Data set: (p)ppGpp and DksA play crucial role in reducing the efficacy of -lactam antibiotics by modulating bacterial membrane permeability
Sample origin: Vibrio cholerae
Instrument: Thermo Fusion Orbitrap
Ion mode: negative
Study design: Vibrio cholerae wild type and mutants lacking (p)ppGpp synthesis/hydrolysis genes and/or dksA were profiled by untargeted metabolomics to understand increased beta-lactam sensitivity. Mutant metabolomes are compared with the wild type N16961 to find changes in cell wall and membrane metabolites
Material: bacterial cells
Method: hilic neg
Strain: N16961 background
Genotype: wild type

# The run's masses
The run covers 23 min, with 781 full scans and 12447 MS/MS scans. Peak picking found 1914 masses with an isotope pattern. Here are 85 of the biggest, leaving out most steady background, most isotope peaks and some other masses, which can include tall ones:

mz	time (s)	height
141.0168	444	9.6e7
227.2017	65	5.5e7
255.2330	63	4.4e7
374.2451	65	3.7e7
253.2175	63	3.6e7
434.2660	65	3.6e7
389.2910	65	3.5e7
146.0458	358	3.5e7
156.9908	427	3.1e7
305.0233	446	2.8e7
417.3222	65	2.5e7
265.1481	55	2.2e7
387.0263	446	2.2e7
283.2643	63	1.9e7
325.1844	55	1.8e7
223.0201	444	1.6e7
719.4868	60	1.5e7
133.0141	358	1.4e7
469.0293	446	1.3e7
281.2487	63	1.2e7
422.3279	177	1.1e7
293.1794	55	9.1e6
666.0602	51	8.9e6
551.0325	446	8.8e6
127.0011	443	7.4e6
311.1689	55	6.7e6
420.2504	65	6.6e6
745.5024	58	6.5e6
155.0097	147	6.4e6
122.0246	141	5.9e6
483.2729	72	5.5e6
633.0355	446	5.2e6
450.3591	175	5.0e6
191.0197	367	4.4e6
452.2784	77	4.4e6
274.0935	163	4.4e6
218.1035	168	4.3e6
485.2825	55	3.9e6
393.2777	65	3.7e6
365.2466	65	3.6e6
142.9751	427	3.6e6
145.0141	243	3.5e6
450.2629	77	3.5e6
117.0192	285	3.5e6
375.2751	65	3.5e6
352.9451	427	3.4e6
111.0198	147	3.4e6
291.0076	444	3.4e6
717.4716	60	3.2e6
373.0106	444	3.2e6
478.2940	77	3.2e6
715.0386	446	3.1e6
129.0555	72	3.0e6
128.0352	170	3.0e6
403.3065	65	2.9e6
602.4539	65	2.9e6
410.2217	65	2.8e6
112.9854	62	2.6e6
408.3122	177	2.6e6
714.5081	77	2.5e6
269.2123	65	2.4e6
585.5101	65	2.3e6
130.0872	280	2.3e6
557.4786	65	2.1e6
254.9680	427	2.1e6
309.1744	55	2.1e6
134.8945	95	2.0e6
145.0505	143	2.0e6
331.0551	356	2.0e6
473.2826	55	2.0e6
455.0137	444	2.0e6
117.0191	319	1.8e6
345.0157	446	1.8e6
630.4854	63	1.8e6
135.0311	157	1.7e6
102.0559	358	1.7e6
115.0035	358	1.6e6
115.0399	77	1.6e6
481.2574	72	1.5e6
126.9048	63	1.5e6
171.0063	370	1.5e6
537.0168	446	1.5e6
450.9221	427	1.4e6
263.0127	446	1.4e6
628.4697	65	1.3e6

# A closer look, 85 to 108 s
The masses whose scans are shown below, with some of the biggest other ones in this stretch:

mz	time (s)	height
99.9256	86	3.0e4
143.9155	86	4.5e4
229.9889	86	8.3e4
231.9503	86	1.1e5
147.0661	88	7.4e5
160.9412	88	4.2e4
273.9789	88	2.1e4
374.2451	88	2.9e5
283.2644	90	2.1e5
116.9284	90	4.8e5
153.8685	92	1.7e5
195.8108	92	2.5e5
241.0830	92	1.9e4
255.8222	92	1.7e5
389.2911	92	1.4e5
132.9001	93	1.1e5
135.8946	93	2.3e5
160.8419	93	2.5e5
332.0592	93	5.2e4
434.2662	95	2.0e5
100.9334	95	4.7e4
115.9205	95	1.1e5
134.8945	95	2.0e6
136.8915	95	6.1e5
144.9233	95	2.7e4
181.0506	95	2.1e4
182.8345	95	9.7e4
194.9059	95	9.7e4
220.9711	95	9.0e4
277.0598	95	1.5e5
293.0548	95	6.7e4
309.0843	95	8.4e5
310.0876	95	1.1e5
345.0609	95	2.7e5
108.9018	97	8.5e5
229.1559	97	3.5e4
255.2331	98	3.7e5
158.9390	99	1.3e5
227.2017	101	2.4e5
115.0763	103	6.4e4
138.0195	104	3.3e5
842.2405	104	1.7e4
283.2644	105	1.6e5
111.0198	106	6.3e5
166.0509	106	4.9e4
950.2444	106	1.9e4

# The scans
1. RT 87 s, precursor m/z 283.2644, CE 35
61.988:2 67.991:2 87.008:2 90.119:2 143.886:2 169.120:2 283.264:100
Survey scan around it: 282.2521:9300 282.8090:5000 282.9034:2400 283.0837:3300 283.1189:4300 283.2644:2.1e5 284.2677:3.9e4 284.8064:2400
Tentative composition C18H35O2-.

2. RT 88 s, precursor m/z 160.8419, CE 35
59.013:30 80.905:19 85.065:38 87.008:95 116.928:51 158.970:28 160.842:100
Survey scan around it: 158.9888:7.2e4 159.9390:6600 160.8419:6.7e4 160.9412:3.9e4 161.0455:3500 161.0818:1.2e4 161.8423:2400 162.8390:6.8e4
Reads as inorganic or metal-containing ion. This scan alone may not settle the call. Estimated probability 0.78.

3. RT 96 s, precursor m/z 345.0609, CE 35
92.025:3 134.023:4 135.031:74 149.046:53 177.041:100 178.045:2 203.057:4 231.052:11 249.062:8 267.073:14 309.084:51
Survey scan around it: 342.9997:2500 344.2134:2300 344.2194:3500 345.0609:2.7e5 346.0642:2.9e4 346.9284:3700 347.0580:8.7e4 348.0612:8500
Ion C12H14ClN4O6-, likely [M+Cl]- of C12H14N4O6; structure open. Estimated probability 0.98.
Possible structures for C12H14N4O6 [M+Cl]- (probability):
CC(=O)OCC1OC(n2cnc3c(=O)[nH]cnc32)C(O)C1O 10%
other 90%
Peaks:
m/z 135.031 C5H3N4O-
m/z 149.046 C6H5N4O-
m/z 177.041 C7H5N4O2-
m/z 231.052 C10H7N4O3-
m/z 249.062 C10H9N4O4-
m/z 267.073 C10H11N4O5-
m/z 309.084 C12H13N4O6-

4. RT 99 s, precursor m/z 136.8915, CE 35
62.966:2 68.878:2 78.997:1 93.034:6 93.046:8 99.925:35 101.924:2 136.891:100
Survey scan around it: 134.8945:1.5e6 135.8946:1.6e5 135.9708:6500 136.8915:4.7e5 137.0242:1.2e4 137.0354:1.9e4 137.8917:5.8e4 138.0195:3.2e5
Reads as inorganic or metal-containing ion. This scan alone may not settle the call. Estimated probability 0.78.

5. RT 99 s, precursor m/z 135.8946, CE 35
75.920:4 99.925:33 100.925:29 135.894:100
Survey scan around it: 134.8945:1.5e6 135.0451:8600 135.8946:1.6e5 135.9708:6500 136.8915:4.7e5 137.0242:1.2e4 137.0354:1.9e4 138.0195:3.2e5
Reads as inorganic or metal-containing ion. Estimated probability 0.80.

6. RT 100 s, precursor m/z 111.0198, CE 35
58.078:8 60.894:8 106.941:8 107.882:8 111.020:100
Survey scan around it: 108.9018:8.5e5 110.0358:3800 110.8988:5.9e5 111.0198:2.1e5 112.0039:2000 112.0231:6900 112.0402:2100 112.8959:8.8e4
Reads as inorganic or metal-containing ion. Estimated probability 0.65. The spectrum may be mixed.

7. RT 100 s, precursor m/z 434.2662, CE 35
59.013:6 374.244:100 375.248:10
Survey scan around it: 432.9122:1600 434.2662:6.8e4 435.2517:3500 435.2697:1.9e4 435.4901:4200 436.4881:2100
Ion C23H36N3O5-, likely [M+CH3COO]- of C21H33N3O3; structure open. Estimated probability 0.78. Likely class: Benzene and substituted derivatives.
Possible structures for C21H33N3O3 [M+CH3COO]- (probability):
CC(C)(C)C(=O)Nc1cc(NC(=O)C(C)(C)C)cc(NC(=O)C(C)(C)C)c1 31%
N-[3,5-bis(3-methylbutanoylamino)phenyl]-3-methylbutanamide, CC(C)CC(=O)Nc1cc(NC(=O)CC(C)C)cc(NC(=O)CC(C)C)c1 4%
other 65%
Peaks:
m/z 59.013 C2H3O2-
m/z 374.244 C21H32N3O3-

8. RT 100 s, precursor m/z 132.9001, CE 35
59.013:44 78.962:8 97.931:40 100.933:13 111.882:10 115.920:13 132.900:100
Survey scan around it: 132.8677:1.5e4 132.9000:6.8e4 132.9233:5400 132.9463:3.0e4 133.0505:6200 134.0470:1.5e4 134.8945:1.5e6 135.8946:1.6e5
Reads as inorganic or metal-containing ion. Estimated probability 0.80.

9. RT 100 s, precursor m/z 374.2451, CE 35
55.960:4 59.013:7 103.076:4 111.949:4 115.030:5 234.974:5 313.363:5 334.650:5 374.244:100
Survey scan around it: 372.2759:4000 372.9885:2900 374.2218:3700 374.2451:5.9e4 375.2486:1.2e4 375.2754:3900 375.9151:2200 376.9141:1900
Tentative composition C21H32N3O3-. Another ion of the same compound would help confirm this.

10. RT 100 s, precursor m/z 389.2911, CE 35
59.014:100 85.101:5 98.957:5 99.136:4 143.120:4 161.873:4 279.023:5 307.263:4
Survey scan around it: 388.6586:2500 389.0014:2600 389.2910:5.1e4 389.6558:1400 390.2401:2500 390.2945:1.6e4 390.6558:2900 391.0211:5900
Tentative composition C21H41O6-. Estimated probability 0.81.
Peaks:
m/z 59.014 C2H3O2-
m/z 85.101 C6H13-
m/z 307.263 C20H35O2-

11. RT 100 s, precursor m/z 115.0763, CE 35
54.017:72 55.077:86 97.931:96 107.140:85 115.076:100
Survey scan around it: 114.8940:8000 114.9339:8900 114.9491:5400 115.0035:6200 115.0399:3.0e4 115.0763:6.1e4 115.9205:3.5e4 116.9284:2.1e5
Tentative composition C6H11O2-. This scan alone may not settle the call. Much of the strong signal is not assigned to this ion.

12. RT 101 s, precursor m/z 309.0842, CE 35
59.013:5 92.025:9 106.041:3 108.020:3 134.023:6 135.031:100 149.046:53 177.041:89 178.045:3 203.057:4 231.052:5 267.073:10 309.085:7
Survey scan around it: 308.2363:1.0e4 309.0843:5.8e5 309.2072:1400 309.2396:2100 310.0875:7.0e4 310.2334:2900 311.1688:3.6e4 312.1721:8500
Elutes with scan 3, and the two masses fit one molecule, C12H14N4O6, as [M+Cl]- there and [M-H]- here. So this ion is probably C12H13N4O6-.
Possible structures for C12H14N4O6 [M-H]- (probability):
CC(=O)OCC1OC(n2cnc3c(=O)[nH]cnc32)C(O)C1O 22%
other 78%
Peaks:
m/z 59.013 C2H3O2-
m/z 92.025 C4H2N3-
m/z 135.031 C5H3N4O-
m/z 149.046 C6H5N4O-
m/z 177.041 C7H5N4O2-
m/z 231.052 C10H7N4O3-
m/z 267.073 C10H11N4O5-
m/z 309.085 precursor

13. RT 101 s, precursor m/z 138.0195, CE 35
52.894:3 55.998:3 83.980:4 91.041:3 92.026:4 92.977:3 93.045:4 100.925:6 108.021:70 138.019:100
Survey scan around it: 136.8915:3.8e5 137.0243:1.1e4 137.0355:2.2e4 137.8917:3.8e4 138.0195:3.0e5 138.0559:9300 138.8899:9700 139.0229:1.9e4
Ion formula C6H4NO3-; adduct and structure open. This scan alone may not settle the call.

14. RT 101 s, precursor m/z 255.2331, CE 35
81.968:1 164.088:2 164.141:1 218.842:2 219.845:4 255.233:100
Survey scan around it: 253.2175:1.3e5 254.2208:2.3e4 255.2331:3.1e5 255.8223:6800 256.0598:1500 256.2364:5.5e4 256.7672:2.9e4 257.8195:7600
Tentative composition C16H31O2-. This scan alone may not settle the call.

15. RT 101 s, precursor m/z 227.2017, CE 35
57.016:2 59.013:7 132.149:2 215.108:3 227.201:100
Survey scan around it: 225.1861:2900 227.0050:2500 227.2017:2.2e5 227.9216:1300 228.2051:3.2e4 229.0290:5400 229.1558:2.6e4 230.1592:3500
Ion C14H27O2-, likely [M-H]- of C14H28O2; structure open.

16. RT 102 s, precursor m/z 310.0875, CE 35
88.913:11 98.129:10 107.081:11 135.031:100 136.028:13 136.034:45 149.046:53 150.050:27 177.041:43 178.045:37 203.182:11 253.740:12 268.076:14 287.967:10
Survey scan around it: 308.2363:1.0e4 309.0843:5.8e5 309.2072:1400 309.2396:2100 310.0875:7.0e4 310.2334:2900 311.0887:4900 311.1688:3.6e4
Ion C12H13N4O6-, likely [M-H]- of C12H14N4O6; structure open. What was isolated is the M+1 isotope of that ion. Estimated probability 0.93.

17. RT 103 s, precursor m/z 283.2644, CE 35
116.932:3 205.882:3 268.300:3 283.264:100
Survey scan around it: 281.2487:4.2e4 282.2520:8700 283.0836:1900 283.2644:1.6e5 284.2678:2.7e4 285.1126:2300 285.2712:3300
Tentative composition C18H35O2-.

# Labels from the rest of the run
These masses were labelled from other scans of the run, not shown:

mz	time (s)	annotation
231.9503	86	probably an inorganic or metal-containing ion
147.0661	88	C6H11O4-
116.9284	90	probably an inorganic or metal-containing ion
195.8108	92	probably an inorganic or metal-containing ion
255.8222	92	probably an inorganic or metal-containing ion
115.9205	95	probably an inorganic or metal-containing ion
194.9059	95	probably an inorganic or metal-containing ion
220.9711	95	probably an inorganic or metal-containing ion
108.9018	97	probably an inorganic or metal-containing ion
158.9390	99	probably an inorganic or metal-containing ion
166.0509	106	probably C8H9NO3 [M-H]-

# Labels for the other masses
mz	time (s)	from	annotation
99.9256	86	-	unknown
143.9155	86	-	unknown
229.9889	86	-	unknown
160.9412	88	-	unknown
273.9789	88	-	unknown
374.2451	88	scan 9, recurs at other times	tentatively C21H32N3O3- (perhaps background, or a peak's tail)
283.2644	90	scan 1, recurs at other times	tentatively C18H35O2- (perhaps background, or a peak's tail)
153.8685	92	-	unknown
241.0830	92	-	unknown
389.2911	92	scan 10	tentatively C21H41O6-
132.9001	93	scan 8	probably an inorganic or metal-containing ion
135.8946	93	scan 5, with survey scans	probably an isotope peak of 134.8945
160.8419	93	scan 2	probably an inorganic or metal-containing ion
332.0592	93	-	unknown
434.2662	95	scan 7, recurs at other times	probably C21H33N3O3 [M+CH3COO]- (perhaps background, or a peak's tail)
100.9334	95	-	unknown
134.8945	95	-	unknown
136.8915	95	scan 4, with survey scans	probably an isotope peak of 134.8945
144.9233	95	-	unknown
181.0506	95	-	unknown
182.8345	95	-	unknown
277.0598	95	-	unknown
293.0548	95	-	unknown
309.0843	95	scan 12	probably C12H14N4O6 [M-H]-
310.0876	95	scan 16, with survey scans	probably an isotope peak of 309.0843
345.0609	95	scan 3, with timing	probably [M+Cl]- of the molecule that gives 309.0843 (C12H14N4O6)
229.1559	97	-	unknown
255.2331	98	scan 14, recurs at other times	tentatively C16H31O2- (perhaps background, or a peak's tail)
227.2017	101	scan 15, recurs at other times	probably C14H28O2 [M-H]- (perhaps background, or a peak's tail)
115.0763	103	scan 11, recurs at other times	tentatively C6H11O2- (the spectrum may be mixed) (perhaps background, or a peak's tail)
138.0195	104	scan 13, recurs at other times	probably C6H4NO3- (perhaps background, or a peak's tail)
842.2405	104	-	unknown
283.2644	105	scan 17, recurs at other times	tentatively C18H35O2- (perhaps background, or a peak's tail)
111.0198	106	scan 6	probably an inorganic or metal-containing ion
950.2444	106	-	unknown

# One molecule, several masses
- At 95 s, 2 masses probably come from one molecule, C12H14N4O6: 309.0843 [M-H]- and 345.0609 [M+Cl]-.